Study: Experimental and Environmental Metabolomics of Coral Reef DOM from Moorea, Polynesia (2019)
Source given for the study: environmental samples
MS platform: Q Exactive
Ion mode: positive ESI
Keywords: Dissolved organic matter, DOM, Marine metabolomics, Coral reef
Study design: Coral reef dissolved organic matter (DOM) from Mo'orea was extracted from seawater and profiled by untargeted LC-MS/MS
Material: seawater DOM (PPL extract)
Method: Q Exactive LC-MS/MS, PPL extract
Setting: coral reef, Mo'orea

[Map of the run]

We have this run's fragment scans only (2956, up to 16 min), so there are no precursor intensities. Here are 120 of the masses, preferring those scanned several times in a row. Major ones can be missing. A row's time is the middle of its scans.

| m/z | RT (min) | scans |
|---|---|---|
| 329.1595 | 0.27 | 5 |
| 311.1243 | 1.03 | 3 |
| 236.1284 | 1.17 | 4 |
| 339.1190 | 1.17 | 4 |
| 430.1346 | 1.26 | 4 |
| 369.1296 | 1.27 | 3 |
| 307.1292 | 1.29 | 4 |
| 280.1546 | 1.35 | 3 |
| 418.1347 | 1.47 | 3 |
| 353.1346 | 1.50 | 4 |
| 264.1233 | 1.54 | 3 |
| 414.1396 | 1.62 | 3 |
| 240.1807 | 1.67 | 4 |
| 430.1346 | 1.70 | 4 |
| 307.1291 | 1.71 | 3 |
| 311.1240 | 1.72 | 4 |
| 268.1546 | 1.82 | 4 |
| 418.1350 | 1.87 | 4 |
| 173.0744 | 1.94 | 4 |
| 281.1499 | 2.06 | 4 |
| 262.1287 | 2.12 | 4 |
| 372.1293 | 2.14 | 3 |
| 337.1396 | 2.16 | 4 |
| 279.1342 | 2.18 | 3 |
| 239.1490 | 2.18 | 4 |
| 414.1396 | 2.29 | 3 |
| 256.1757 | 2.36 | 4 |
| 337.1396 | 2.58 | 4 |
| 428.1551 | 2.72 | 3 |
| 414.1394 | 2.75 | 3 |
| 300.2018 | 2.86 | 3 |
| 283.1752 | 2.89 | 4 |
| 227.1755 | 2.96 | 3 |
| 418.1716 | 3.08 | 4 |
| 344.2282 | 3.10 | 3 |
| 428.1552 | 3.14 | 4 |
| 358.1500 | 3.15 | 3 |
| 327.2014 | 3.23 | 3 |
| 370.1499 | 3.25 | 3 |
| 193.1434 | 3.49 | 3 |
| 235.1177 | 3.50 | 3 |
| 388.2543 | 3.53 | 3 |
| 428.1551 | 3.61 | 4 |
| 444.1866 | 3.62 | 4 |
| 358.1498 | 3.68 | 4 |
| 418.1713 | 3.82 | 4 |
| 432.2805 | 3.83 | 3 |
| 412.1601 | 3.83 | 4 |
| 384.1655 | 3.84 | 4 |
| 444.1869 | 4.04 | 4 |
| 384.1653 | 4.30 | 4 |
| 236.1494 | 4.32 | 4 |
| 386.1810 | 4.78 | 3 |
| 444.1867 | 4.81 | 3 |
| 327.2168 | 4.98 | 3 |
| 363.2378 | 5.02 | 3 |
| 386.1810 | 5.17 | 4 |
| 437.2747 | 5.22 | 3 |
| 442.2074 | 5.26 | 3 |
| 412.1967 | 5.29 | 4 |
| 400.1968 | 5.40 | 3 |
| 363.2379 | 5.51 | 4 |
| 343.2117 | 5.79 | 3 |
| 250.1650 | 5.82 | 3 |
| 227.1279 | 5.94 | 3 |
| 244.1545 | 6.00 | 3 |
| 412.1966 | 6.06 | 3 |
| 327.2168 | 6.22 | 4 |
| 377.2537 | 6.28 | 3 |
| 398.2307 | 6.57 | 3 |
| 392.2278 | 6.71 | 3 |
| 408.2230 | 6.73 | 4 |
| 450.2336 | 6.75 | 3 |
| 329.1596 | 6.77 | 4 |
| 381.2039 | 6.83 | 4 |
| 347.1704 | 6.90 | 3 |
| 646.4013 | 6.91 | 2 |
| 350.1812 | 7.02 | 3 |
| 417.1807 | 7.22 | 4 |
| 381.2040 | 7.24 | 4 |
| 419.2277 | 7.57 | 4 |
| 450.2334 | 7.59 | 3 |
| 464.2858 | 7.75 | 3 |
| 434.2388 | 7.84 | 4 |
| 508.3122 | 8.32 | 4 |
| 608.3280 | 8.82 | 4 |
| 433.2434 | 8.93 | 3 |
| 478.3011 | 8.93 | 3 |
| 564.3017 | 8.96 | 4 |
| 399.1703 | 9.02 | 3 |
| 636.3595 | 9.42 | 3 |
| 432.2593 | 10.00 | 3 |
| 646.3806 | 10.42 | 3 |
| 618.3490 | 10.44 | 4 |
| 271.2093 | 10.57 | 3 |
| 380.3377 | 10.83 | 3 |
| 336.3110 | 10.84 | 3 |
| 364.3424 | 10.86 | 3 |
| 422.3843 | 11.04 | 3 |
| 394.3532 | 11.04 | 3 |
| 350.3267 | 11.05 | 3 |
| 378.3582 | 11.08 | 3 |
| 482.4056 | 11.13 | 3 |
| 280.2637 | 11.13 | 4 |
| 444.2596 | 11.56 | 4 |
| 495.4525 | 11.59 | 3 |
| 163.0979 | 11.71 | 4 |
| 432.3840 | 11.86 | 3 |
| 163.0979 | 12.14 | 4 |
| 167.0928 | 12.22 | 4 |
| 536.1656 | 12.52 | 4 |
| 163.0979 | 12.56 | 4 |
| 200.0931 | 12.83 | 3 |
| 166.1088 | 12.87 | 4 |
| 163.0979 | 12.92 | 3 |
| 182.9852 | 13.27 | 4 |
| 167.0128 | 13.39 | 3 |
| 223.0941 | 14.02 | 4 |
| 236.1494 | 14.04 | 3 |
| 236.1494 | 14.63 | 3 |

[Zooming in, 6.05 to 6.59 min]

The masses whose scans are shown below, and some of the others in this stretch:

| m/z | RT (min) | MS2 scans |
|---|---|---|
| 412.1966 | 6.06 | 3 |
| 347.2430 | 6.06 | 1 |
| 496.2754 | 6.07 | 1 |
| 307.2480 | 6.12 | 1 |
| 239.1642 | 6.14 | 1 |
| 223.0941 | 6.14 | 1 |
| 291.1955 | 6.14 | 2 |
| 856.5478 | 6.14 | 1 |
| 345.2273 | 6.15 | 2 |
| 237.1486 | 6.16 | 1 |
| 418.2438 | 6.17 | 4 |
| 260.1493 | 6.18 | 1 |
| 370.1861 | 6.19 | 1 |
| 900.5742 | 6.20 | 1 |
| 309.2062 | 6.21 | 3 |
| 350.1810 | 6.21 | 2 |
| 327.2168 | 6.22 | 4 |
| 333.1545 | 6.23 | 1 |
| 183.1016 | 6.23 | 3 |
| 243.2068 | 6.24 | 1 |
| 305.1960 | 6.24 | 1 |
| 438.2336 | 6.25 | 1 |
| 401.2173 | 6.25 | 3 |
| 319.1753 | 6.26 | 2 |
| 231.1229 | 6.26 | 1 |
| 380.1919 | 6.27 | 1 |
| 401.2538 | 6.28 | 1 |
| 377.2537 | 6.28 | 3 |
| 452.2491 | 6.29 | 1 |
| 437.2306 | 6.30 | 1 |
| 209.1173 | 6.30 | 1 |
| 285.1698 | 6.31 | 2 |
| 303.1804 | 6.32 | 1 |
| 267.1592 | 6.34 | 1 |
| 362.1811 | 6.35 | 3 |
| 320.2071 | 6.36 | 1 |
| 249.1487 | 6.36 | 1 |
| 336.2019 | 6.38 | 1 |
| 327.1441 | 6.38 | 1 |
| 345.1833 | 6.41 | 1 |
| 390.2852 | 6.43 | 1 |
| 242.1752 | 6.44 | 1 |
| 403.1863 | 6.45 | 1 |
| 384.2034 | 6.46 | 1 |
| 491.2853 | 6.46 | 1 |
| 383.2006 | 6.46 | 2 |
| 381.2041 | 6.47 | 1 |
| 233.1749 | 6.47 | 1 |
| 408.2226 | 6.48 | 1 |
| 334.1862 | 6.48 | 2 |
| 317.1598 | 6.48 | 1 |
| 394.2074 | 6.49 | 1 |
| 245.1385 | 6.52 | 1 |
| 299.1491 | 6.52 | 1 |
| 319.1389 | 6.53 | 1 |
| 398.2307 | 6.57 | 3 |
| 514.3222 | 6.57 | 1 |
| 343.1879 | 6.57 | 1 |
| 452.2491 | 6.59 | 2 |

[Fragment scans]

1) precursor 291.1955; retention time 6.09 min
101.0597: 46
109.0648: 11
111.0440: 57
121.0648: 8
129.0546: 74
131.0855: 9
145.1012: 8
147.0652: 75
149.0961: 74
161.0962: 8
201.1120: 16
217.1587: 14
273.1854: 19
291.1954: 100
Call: Composition C18H27O3+; not identified further.
Peak assignments: 101.0597 C5H9O2+ loss of C13H18O; 109.0648 C7H9O+ loss of C11H18O2; 111.0440 C6H7O2+ loss of C12H20O; 121.0648 C8H9O+ loss of C10H18O2; 131.0855 C10H11+ loss of C8H16O3; 145.1012 C11H13+ loss of C7H14O3; 149.0961 C10H13O+ loss of C8H14O2; 161.0962 C11H13O+ loss of C7H14O2; 217.1587 C15H21O+ loss of C3H6O2; 273.1854 C18H25O2+ loss of H2O; 291.1954 C18H27O3+ precursor

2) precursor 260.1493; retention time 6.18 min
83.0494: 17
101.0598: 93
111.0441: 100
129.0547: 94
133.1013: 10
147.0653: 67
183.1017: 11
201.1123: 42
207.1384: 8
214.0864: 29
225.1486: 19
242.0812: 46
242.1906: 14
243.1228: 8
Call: C12H22NO5+; most likely C12H18O5 as [M+NH4]+. No structure assigned.
Peak assignments: 83.0494 C5H7O+ loss of C7H15NO4; 101.0598 C5H9O2+ loss of C7H13NO3; 111.0441 C6H7O2+ loss of C6H15NO3; 133.1013 C10H13+; 147.0653 C6H11O4+ loss of C6H11NO; 183.1017 C10H15O3+ loss of C2H7NO2; 201.1123 C10H17O4+ loss of C2H5NO; 243.1228 C12H19O5+ loss of NH3

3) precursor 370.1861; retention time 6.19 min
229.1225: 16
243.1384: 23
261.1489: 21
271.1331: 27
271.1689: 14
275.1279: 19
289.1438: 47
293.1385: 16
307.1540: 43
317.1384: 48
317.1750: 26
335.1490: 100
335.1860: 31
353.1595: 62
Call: C18H28NO7+; most likely C18H24O7 as [M+NH4]+. No structure assigned.
Peak assignments: 229.1225 C15H17O2+; 243.1384 C16H19O2+; 261.1489 C16H21O3+ loss of C2H7NO4; 271.1331 C17H19O3+; 275.1279 C16H19O4+; 289.1438 C17H21O4+; 293.1385 C16H21O5+ loss of C2H7NO2; 307.1540 C17H23O5+ loss of CH5NO2; 317.1384 C18H21O5+ loss of 2 H2O + NH3; 335.1490 C18H23O6+ loss of H2O + NH3; 353.1595 C18H25O7+ loss of NH3

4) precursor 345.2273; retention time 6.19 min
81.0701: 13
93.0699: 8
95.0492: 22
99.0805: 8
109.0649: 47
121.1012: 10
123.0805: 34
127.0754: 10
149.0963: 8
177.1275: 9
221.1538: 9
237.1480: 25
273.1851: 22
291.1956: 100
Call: [M+H]+ of C18H32O6; a weak lead is delta14-9-PhytoF, CCC(O)C=CC(O)C1CC(O)C(CCCCCCCC(=O)O)O1 or something close to it.
Peak assignments: 81.0701 C6H9+; 93.0699 C7H9+; 95.0492 C6H7O+; 99.0805 C6H11O+; 109.0649 C7H9O+; 121.1012 C9H13+; 123.0805 C8H11O+; 127.0754 C7H11O2+; 149.0963 C10H13O+; 177.1275 C12H17O+; 273.1851 C18H25O2+; 291.1956 C18H27O3+ loss of 3 H2O
Candidates for C18H32O6 [M+H]+, with the chance of each: 0.08 delta14-9-PhytoF, CCC(O)C=CC(O)C1CC(O)C(CCCCCCCC(=O)O)O1; 0.05 FA 18:2+4O, CCC(O)C1CC(O)C(C=CC(O)CCCCCCCC(=O)O)O1; 0.04 delta14-10-PhytoF, CCC(O)C=CC1OC(C(O)CCCCCCCC(=O)O)CC1O; 0.83 something else

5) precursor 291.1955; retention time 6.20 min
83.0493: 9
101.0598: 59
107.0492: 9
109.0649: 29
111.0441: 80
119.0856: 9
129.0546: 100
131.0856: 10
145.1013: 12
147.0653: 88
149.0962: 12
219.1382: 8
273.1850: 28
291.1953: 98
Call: Composition C18H27O3+; not identified further.
Peak assignments: 83.0493 C5H7O+; 101.0598 C5H9O2+ loss of C13H18O; 107.0492 C7H7O+ loss of C11H20O2; 109.0649 C7H9O+ loss of C11H18O2; 111.0441 C6H7O2+ loss of C12H20O; 119.0856 C9H11+ loss of C9H16O3; 131.0856 C10H11+ loss of C8H16O3; 145.1013 C11H13+ loss of C7H14O3; 149.0962 C10H13O+ loss of C8H14O2; 219.1382 C14H19O2+ loss of C4H8O; 273.1850 C18H25O2+ loss of H2O; 291.1953 C18H27O3+ precursor

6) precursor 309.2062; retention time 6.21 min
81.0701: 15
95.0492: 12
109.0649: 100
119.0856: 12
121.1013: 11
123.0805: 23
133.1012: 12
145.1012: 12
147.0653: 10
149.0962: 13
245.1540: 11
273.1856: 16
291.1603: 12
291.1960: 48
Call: [M+H]+ of C18H28O4; a weak lead is 16-B1-PhytoP (LMFA02030004), CCC(O)C=CC1=C(CCCCCCCC(=O)O)C(=O)CC1 or something close to it.
Peak assignments: 81.0701 C6H9+; 95.0492 C6H7O+; 109.0649 C7H9O+; 119.0856 C9H11+ loss of C9H18O4; 121.1013 C9H13+ loss of C9H16O4; 123.0805 C8H11O+ loss of C10H18O3; 133.1012 C10H13+ loss of C8H16O4; 145.1012 C11H13+ loss of C7H16O4; 147.0653 C6H11O4+ loss of C12H18; 149.0962 C10H13O+ loss of C8H16O3; 245.1540 C16H21O2+; 273.1856 C18H25O2+ loss of 2 H2O; 291.1960 C18H27O3+ loss of H2O

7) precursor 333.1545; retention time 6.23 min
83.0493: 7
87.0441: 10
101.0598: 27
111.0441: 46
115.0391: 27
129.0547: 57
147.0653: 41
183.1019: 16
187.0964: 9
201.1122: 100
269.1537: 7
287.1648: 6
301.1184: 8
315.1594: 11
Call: C15H25O8+; most likely C15H24O8 as [M+H]+. No structure assigned.
Peak assignments: 83.0493 C5H7O+; 87.0441 C4H7O2+; 101.0598 C5H9O2+; 111.0441 C6H7O2+; 115.0391 C5H7O3+; 147.0653 C6H11O4+ loss of C9H14O4; 183.1019 C10H15O3+ loss of C5H10O5; 187.0964 C9H15O4+ loss of C6H10O4; 201.1122 C10H17O4+ loss of C5H8O4

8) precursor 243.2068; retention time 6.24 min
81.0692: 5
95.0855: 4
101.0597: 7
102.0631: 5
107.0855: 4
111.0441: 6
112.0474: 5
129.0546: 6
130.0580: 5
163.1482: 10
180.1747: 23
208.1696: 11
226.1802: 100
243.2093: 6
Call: C13H27N2O2+; most likely C13H26N2O2 as [M+H]+. No structure assigned. Class: Fatty Acyls.
Peak assignments: 81.0692 C6H9+ loss of C7H18N2O2; 95.0855 C7H11+ loss of C6H16N2O2; 101.0597 C5H9O2+ loss of C8H18N2; 107.0855 C8H11+; 111.0441 C6H7O2+; 163.1482 C12H19+; 180.1747 C12H22N+ loss of CH5NO2; 208.1696 C13H22NO+ loss of H2O + NH3; 226.1802 C13H24NO2+ loss of NH3; 243.2093 C13H27N2O2+ precursor
Candidates for C13H26N2O2 [M+H]+, with the chance of each: 0.39 tridecanediamide, NC(=O)CCCCCCCCCCCC(N)=O; 0.61 something else

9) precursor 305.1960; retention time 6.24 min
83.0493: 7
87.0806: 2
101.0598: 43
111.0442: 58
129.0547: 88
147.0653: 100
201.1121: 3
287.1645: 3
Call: C15H29O6+; most likely C15H28O6 as [M+H]+. No structure assigned. Class: Fatty Acyls.
Peak assignments: 83.0493 C5H7O+; 101.0598 C5H9O2+; 111.0442 C6H7O2+; 147.0653 C6H11O4+ loss of C9H18O2

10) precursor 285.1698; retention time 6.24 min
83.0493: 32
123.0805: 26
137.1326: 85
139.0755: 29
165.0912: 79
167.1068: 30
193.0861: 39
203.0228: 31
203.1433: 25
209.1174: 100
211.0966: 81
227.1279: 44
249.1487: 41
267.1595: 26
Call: Composition C15H25O5+; not identified further.
Peak assignments: 83.0493 C5H7O+; 123.0805 C8H11O+ loss of C7H14O4; 137.1326 C10H17+ loss of C5H8O5; 139.0755 C8H11O2+ loss of C7H14O3; 165.0912 C10H13O2+ loss of C5H12O3; 167.1068 C10H15O2+ loss of C5H10O3; 203.1433 C14H19O+; 209.1174 C12H17O3+ loss of C3H8O2; 211.0966 C11H15O4+ loss of C4H10O; 227.1279 C12H19O4+ loss of C3H6O; 249.1487 C15H21O3+ loss of 2 H2O; 267.1595 C15H23O4+ loss of H2O

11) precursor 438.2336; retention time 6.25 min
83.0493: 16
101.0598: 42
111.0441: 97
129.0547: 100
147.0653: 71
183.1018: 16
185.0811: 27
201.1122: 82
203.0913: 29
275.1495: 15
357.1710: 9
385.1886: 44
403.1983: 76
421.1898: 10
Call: C19H36NO10+; most likely C19H32O10 as [M+NH4]+. No structure assigned.
Peak assignments: 83.0493 C5H7O+; 101.0598 C5H9O2+; 111.0441 C6H7O2+; 147.0653 C6H11O4+; 183.1018 C10H15O3+; 185.0811 C9H13O4+; 201.1122 C10H17O4+; 203.0913 C9H15O5+; 275.1495 C13H23O6+ loss of C6H13NO4

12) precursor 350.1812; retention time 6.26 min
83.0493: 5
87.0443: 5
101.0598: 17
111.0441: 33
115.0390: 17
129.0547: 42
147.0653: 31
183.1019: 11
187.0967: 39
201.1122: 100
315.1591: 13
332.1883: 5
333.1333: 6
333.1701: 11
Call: Appears at about the same time as scan 7, and together they fit one molecule, C15H24O8, as [M+H]+ there and [M+NH4]+ here. The ion is then C15H28NO8+.
Peak assignments: 83.0493 C5H7O+; 87.0443 C4H7O2+; 101.0598 C5H9O2+; 111.0441 C6H7O2+; 115.0390 C5H7O3+; 147.0653 C6H11O4+; 183.1019 C10H15O3+ loss of C5H13NO5; 187.0967 C9H15O4+ loss of C6H13NO4; 201.1122 C10H17O4+ loss of C5H11NO4

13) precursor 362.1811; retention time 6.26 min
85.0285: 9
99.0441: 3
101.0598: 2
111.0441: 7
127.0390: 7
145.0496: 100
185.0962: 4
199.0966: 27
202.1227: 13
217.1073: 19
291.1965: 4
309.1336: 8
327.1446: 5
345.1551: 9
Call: C16H28NO8+; most likely C16H24O8 as [M+NH4]+. No structure assigned.
Peak assignments: 85.0285 C4H5O2+; 111.0441 C6H7O2+; 127.0390 C6H7O3+; 145.0496 C6H9O4+; 199.0966 C10H15O4+ loss of C6H13NO4; 202.1227 C13H16NO+; 217.1073 C10H17O5+ loss of C6H11NO3; 309.1336 C16H21O6+ loss of 2 H2O + NH3; 327.1446 C16H23O7+ loss of H2O + NH3; 345.1551 C16H25O8+ loss of NH3

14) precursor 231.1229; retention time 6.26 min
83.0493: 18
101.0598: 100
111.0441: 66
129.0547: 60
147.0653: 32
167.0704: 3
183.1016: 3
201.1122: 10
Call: Ion formula probably C11H19O5+.
Peak assignments: 83.0493 C5H7O+ loss of C6H12O4; 101.0598 C5H9O2+ loss of C6H10O3; 111.0441 C6H7O2+ loss of C5H12O3; 147.0653 C6H11O4+ loss of C5H8O; 201.1122 C10H17O4+ loss of CH2O

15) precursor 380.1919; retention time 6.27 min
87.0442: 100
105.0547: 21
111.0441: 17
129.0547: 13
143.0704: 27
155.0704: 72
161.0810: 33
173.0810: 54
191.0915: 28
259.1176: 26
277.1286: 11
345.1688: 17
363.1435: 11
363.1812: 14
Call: C16H30NO9+; most likely C16H26O9 as [M+NH4]+. No structure assigned. Class: Carboxylic acids and derivatives.
Peak assignments: 87.0442 C4H7O2+; 105.0547 C4H9O3+; 111.0441 C6H7O2+; 143.0704 C7H11O3+; 155.0704 C8H11O3+; 161.0810 C7H13O4+; 173.0810 C8H13O4+; 191.0915 C8H15O5+ loss of C8H15NO4; 259.1176 C12H19O6+ loss of C4H11NO3; 277.1286 C12H21O7+ loss of C4H9NO2
Candidates for C16H26O9 [M+NH4]+, with the chance of each: 0.33 CC(O)CC(=O)OC(C)CC(=O)OC(C)CC(=O)OC(C)CC(=O)O; 0.67 something else

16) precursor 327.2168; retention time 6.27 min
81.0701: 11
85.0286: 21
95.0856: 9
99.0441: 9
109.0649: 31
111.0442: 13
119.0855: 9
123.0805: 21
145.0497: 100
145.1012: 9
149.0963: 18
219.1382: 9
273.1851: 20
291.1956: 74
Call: Composition C18H31O5+; not identified further.
Peak assignments: 81.0701 C6H9+; 85.0286 C4H5O2+; 95.0856 C7H11+; 99.0441 C5H7O2+; 109.0649 C7H9O+; 111.0442 C6H7O2+; 119.0855 C9H11+; 123.0805 C8H11O+; 145.0497 C6H9O4+ loss of C12H22O; 145.1012 C11H13+; 149.0963 C10H13O+ loss of C8H18O4; 273.1851 C18H25O2+ loss of 3 H2O; 291.1956 C18H27O3+ loss of 2 H2O

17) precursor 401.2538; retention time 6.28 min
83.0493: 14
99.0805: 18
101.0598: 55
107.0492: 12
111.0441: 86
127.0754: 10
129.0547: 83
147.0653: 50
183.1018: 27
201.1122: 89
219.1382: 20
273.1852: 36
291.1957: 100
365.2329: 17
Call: Composition C21H37O7+; not identified further.
Peak assignments: 83.0493 C5H7O+; 99.0805 C6H11O+; 101.0598 C5H9O2+; 107.0492 C7H7O+; 111.0441 C6H7O2+; 127.0754 C7H11O2+; 147.0653 C6H11O4+; 183.1018 C10H15O3+; 201.1122 C10H17O4+; 219.1382 C14H19O2+; 273.1852 C18H25O2+; 291.1957 C18H27O3+; 365.2329 C21H33O5+ loss of 2 H2O

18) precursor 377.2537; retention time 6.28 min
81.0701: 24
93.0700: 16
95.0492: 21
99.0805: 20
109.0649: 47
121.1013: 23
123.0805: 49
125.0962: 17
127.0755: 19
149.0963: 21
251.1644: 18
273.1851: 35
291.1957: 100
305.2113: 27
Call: C19H37O7+; most likely C19H36O7 as [M+H]+. No structure assigned. Class: Fatty Acyls.
Peak assignments: 81.0701 C6H9+; 93.0700 C7H9+; 95.0492 C6H7O+; 99.0805 C6H11O+; 109.0649 C7H9O+; 121.1013 C9H13+; 123.0805 C8H11O+; 125.0962 C8H13O+; 127.0755 C7H11O2+; 149.0963 C10H13O+; 273.1851 C18H25O2+; 291.1957 C18H27O3+; 305.2113 C19H29O3+

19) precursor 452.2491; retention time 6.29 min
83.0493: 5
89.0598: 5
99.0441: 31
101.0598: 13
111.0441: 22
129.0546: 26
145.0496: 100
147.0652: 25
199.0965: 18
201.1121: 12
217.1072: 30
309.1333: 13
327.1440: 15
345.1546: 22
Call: C20H38NO10+; most likely C20H34O10 as [M+NH4]+. No structure assigned.
Peak assignments: 83.0493 C5H7O+; 89.0598 C4H9O2+; 99.0441 C5H7O2+; 101.0598 C5H9O2+; 111.0441 C6H7O2+; 145.0496 C6H9O4+; 147.0652 C6H11O4+; 199.0965 C10H15O4+; 201.1121 C10H17O4+; 217.1072 C10H17O5+

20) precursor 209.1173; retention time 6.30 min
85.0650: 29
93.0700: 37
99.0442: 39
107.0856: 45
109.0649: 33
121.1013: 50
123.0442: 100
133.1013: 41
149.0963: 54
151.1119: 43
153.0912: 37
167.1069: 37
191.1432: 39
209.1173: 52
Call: Composition C12H17O3+; not identified further.
Peak assignments: 85.0650 C5H9O+ loss of C7H8O2; 93.0700 C7H9+ loss of C5H8O3; 99.0442 C5H7O2+ loss of C7H10O; 107.0856 C8H11+ loss of C4H6O3; 109.0649 C7H9O+ loss of C5H8O2; 121.1013 C9H13+ loss of C3H4O3; 123.0442 C7H7O2+ loss of C5H10O; 133.1013 C10H13+ loss of C2H4O3; 149.0963 C10H13O+ loss of C2H4O2; 151.1119 C10H15O+ loss of C2H2O2; 153.0912 C9H13O2+ loss of C3H4O; 167.1069 C10H15O2+ loss of C2H2O; 209.1173 C12H17O3+ precursor

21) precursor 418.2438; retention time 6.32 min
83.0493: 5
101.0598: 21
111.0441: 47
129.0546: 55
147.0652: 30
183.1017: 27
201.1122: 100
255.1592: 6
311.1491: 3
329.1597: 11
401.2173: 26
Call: Level 3: C20H32O8 | [M+NH4]+ | (AA-BD)2 cylic or isomer | C1CCOC(=O)CCCCC(=O)OCCCCOC(=O)CCCCC(=O)OC1.
Peak assignments: 83.0493 C5H7O+; 101.0598 C5H9O2+; 111.0441 C6H7O2+; 147.0652 C6H11O4+; 183.1017 C10H15O3+; 201.1122 C10H17O4+; 255.1592 C14H23O4+ loss of C6H13NO4; 401.2173 C20H33O8+ loss of NH3

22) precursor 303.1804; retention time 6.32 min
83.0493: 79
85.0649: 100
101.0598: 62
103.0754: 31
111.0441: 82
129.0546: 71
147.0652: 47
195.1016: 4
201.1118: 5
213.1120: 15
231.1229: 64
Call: C15H27O6+; most likely C15H26O6 as [M+H]+. No structure assigned.
Peak assignments: 83.0493 C5H7O+; 85.0649 C5H9O+; 101.0598 C5H9O2+; 103.0754 C5H11O2+; 111.0441 C6H7O2+ loss of C9H20O4; 147.0652 C6H11O4+ loss of C9H16O2; 201.1118 C10H17O4+ loss of C5H10O2; 213.1120 C11H17O4+ loss of C4H10O2; 231.1229 C11H19O5+ loss of C4H8O

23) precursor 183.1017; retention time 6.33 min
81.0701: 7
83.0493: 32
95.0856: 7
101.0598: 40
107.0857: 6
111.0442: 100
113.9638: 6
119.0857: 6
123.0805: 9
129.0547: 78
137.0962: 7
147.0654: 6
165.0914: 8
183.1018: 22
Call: Composition C10H15O3+; not identified further. May be an in-source fragment.
Peak assignments: 81.0701 C6H9+ loss of C4H6O3; 83.0493 C5H7O+ loss of C5H8O2; 95.0856 C7H11+ loss of C3H4O3; 101.0598 C5H9O2+ loss of C5H6O; 107.0857 C8H11+ loss of C2H4O3; 111.0442 C6H7O2+ loss of C4H8O; 119.0857 C9H11+ loss of CH2O2 + H2O; 123.0805 C8H11O+ loss of C2H4O2; 137.0962 C9H13O+ loss of CH2O2; 165.0914 C10H13O2+ loss of H2O; 183.1018 C10H15O3+ precursor

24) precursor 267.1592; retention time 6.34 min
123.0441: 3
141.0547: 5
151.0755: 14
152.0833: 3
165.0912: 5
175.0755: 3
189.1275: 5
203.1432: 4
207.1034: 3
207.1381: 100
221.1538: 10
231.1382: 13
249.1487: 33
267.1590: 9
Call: Composition C15H23O4+; not identified further.
Peak assignments: 141.0547 C7H9O3+ loss of C8H14O; 151.0755 C9H11O2+ loss of C6H12O2; 165.0912 C10H13O2+ loss of C5H10O2; 189.1275 C13H17O+ loss of C2H6O3; 207.1381 C13H19O2+ loss of C2H4O2; 221.1538 C14H21O2+ loss of CH2O2; 231.1382 C15H19O2+ loss of 2 H2O; 249.1487 C15H21O3+ loss of H2O; 267.1590 C15H23O4+ precursor

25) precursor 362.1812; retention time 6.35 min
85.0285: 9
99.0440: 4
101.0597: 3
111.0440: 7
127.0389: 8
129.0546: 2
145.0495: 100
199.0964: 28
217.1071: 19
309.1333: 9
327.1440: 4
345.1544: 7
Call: C16H28NO8+; most likely C16H24O8 as [M+NH4]+. No structure assigned.
Peak assignments: 85.0285 C4H5O2+; 111.0440 C6H7O2+; 127.0389 C6H7O3+; 145.0495 C6H9O4+; 199.0964 C10H15O4+ loss of C6H13NO4; 217.1071 C10H17O5+ loss of C6H11NO3; 309.1333 C16H21O6+ loss of 2 H2O + NH3; 345.1544 C16H25O8+ loss of NH3

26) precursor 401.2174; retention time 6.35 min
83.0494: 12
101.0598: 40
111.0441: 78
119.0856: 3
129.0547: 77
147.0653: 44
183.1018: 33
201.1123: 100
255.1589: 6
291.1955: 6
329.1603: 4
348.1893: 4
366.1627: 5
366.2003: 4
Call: Composition C20H33O8+; not identified further. Class: Carboxylic acids and derivatives.
Peak assignments: 83.0494 C5H7O+; 101.0598 C5H9O2+; 111.0441 C6H7O2+; 147.0653 C6H11O4+; 183.1018 C10H15O3+; 201.1123 C10H17O4+; 255.1589 C14H23O4+ loss of C6H10O4; 291.1955 C18H27O3+ loss of C2H6O5

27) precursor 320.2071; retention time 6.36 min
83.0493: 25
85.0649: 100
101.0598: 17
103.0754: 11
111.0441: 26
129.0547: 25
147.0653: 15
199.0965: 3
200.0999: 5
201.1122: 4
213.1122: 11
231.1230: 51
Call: Appears at about the same time as scan 22, and the two masses fit one molecule, C15H26O6, as [M+H]+ there and [M+NH4]+ here. So this ion is probably C15H30NO6+.
Peak assignments: 83.0493 C5H7O+; 85.0649 C5H9O+; 101.0598 C5H9O2+; 103.0754 C5H11O2+; 111.0441 C6H7O2+; 147.0653 C6H11O4+ loss of C9H19NO2; 231.1230 C11H19O5+ loss of C4H11NO

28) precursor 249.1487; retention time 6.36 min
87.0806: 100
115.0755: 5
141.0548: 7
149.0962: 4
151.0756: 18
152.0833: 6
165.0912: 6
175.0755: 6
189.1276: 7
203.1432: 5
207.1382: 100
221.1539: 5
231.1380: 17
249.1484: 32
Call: Composition C15H21O3+; not identified further.
Peak assignments: 87.0806 C5H11O+ loss of C10H10O2; 115.0755 C6H11O2+ loss of C9H10O; 141.0548 C7H9O3+ loss of C8H12; 149.0962 C10H13O+ loss of C5H8O2; 151.0756 C9H11O2+ loss of C6H10O; 165.0912 C10H13O2+ loss of C5H8O; 175.0755 C11H11O2+ loss of C4H10O; 189.1276 C13H17O+ loss of C2H4O2; 203.1432 C14H19O+ loss of CH2O2; 207.1382 C13H19O2+ loss of C2H2O; 221.1539 C14H21O2+ loss of CO; 231.1380 C15H19O2+ loss of H2O; 249.1484 C15H21O3+ precursor

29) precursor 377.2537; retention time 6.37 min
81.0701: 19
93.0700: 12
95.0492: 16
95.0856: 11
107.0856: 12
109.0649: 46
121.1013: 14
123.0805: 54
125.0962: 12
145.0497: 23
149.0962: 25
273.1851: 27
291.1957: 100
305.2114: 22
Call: C19H37O7+; most likely C19H36O7 as [M+H]+. No structure assigned. Class: Fatty Acyls.
Peak assignments: 81.0701 C6H9+; 93.0700 C7H9+; 95.0492 C6H7O+; 95.0856 C7H11+; 107.0856 C8H11+; 109.0649 C7H9O+; 121.1013 C9H13+; 123.0805 C8H11O+; 125.0962 C8H13O+; 145.0497 C6H9O4+; 149.0962 C10H13O+; 273.1851 C18H25O2+; 291.1957 C18H27O3+; 305.2114 C19H29O3+

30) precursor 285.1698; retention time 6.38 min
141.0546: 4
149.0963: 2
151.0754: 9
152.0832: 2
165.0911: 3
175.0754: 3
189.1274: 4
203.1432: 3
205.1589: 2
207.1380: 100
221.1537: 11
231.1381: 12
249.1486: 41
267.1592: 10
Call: Composition C15H25O5+; not identified further.
Peak assignments: 151.0754 C9H11O2+ loss of C6H14O3; 207.1380 C13H19O2+ loss of C2H6O3; 221.1537 C14H21O2+ loss of CH2O2 + H2O; 231.1381 C15H19O2+ loss of 3 H2O; 249.1486 C15H21O3+ loss of 2 H2O; 267.1592 C15H23O4+ loss of H2O

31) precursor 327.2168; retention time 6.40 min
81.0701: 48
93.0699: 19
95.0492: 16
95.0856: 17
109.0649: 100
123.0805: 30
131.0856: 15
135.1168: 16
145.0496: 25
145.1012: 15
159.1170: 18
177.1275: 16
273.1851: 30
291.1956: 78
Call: C18H31O5+; most likely C18H30O5 as [M+H]+. No structure assigned.
Peak assignments: 81.0701 C6H9+; 93.0699 C7H9+; 95.0492 C6H7O+; 95.0856 C7H11+; 109.0649 C7H9O+; 123.0805 C8H11O+; 131.0856 C10H11+; 135.1168 C10H15+ loss of C8H16O5; 145.0496 C6H9O4+ loss of C12H22O; 145.1012 C11H13+; 159.1170 C12H15+; 177.1275 C12H17O+ loss of C6H14O4; 273.1851 C18H25O2+ loss of 3 H2O; 291.1956 C18H27O3+ loss of 2 H2O

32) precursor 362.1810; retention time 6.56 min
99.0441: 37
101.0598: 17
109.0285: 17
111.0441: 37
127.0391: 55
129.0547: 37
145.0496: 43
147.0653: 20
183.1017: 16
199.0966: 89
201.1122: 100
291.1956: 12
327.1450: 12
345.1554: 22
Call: C16H28NO8+; most likely C16H24O8 as [M+NH4]+. No structure assigned.
Peak assignments: 99.0441 C5H7O2+; 101.0598 C5H9O2+; 109.0285 C6H5O2+; 111.0441 C6H7O2+; 127.0391 C6H7O3+; 145.0496 C6H9O4+; 147.0653 C6H11O4+; 183.1017 C10H15O3+ loss of C6H13NO5; 199.0966 C10H15O4+ loss of C6H13NO4; 201.1122 C10H17O4+ loss of C6H11NO4; 327.1450 C16H23O7+ loss of H2O + NH3; 345.1554 C16H25O8+ loss of NH3

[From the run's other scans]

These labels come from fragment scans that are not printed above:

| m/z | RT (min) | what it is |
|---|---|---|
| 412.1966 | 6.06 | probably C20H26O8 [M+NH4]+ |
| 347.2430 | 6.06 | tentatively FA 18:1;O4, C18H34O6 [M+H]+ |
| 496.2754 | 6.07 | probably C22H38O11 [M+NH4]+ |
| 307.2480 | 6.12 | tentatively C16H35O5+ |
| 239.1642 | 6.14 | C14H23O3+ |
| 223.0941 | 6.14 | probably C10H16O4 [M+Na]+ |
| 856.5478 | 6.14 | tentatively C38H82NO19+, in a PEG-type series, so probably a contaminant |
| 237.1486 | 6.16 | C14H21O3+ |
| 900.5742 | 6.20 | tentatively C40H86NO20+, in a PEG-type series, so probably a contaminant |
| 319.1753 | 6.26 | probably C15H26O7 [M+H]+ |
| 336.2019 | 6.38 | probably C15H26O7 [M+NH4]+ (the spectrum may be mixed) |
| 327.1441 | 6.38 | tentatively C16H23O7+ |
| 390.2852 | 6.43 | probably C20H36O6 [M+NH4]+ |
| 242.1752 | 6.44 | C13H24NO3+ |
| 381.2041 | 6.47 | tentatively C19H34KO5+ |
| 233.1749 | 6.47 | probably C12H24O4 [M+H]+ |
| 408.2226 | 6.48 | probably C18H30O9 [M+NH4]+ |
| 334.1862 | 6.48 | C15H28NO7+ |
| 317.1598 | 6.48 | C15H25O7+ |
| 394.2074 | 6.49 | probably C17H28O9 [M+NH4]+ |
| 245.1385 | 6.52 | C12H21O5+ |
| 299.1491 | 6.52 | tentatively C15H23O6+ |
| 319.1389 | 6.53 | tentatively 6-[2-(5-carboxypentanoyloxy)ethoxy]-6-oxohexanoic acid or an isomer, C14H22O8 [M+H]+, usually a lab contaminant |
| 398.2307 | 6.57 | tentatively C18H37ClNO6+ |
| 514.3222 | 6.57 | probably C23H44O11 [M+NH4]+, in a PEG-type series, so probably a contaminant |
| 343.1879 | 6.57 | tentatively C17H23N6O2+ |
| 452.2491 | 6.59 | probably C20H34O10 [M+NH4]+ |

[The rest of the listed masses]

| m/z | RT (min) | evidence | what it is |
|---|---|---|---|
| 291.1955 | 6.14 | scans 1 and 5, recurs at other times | C18H27O3+ (perhaps background, or a peak's tail) |
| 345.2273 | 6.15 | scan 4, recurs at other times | tentatively delta14-9-PhytoF or an isomer, C18H32O6 [M+H]+ (perhaps background, or a peak's tail) |
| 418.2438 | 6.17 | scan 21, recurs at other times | tentatively (AA-BD)2 cylic or an isomer, C20H32O8 [M+NH4]+, usually a lab contaminant (perhaps background, or a peak's tail) |
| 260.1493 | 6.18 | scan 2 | probably C12H18O5 [M+NH4]+ |
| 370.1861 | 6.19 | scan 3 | probably C18H24O7 [M+NH4]+ |
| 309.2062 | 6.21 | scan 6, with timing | tentatively 16-B1-PhytoP (LMFA02030004) or an isomer, C18H28O4 [M+H]+, though it may just be [M+H-H2O]+ of the molecule that gives 327.2168 (C18H30O5) |
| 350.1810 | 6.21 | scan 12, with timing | probably [M+NH4]+ of the molecule that gives 333.1545 (C15H24O8) |
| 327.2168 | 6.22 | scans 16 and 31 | probably C18H30O5 [M+H]+ |
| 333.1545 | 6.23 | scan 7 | probably C15H24O8 [M+H]+ |
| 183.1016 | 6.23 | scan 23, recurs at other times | C10H15O3+ (perhaps background, or a peak's tail) |
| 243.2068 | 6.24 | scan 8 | probably C13H26N2O2 [M+H]+ |
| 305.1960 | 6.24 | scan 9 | probably C15H28O6 [M+H]+ |
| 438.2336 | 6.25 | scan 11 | probably C19H32O10 [M+NH4]+ |
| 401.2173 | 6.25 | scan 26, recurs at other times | C20H33O8+ (perhaps background, or a peak's tail) |
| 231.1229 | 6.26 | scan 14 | tentatively C11H19O5+ |
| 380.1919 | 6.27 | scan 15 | probably C16H26O9 [M+NH4]+ |
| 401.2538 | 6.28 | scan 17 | C21H37O7+ |
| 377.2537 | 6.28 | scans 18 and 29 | probably C19H36O7 [M+H]+ |
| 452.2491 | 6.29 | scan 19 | probably C20H34O10 [M+NH4]+ |
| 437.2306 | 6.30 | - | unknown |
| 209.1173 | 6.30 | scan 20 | C12H17O3+ |
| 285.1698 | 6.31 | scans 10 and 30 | C15H25O5+ |
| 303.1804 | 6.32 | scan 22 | probably C15H26O6 [M+H]+ |
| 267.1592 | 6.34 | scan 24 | C15H23O4+ |
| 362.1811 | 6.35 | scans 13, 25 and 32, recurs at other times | probably C16H24O8 [M+NH4]+ (perhaps background, or a peak's tail) |
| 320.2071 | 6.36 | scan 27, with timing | probably [M+NH4]+ of the molecule that gives 303.1804 (C15H26O6) |
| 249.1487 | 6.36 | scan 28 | C15H21O3+ |
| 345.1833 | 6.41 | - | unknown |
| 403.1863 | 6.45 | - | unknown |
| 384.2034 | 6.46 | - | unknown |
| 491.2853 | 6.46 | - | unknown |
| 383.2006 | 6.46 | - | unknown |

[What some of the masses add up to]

- At 6.23 min, 2 masses probably come from one molecule, C15H24O8: 333.1545 [M+H]+ and 350.1810 [M+NH4]+.
- At 6.32 min, 2 masses probably come from one molecule, C15H26O6: 303.1804 [M+H]+ and 320.2071 [M+NH4]+.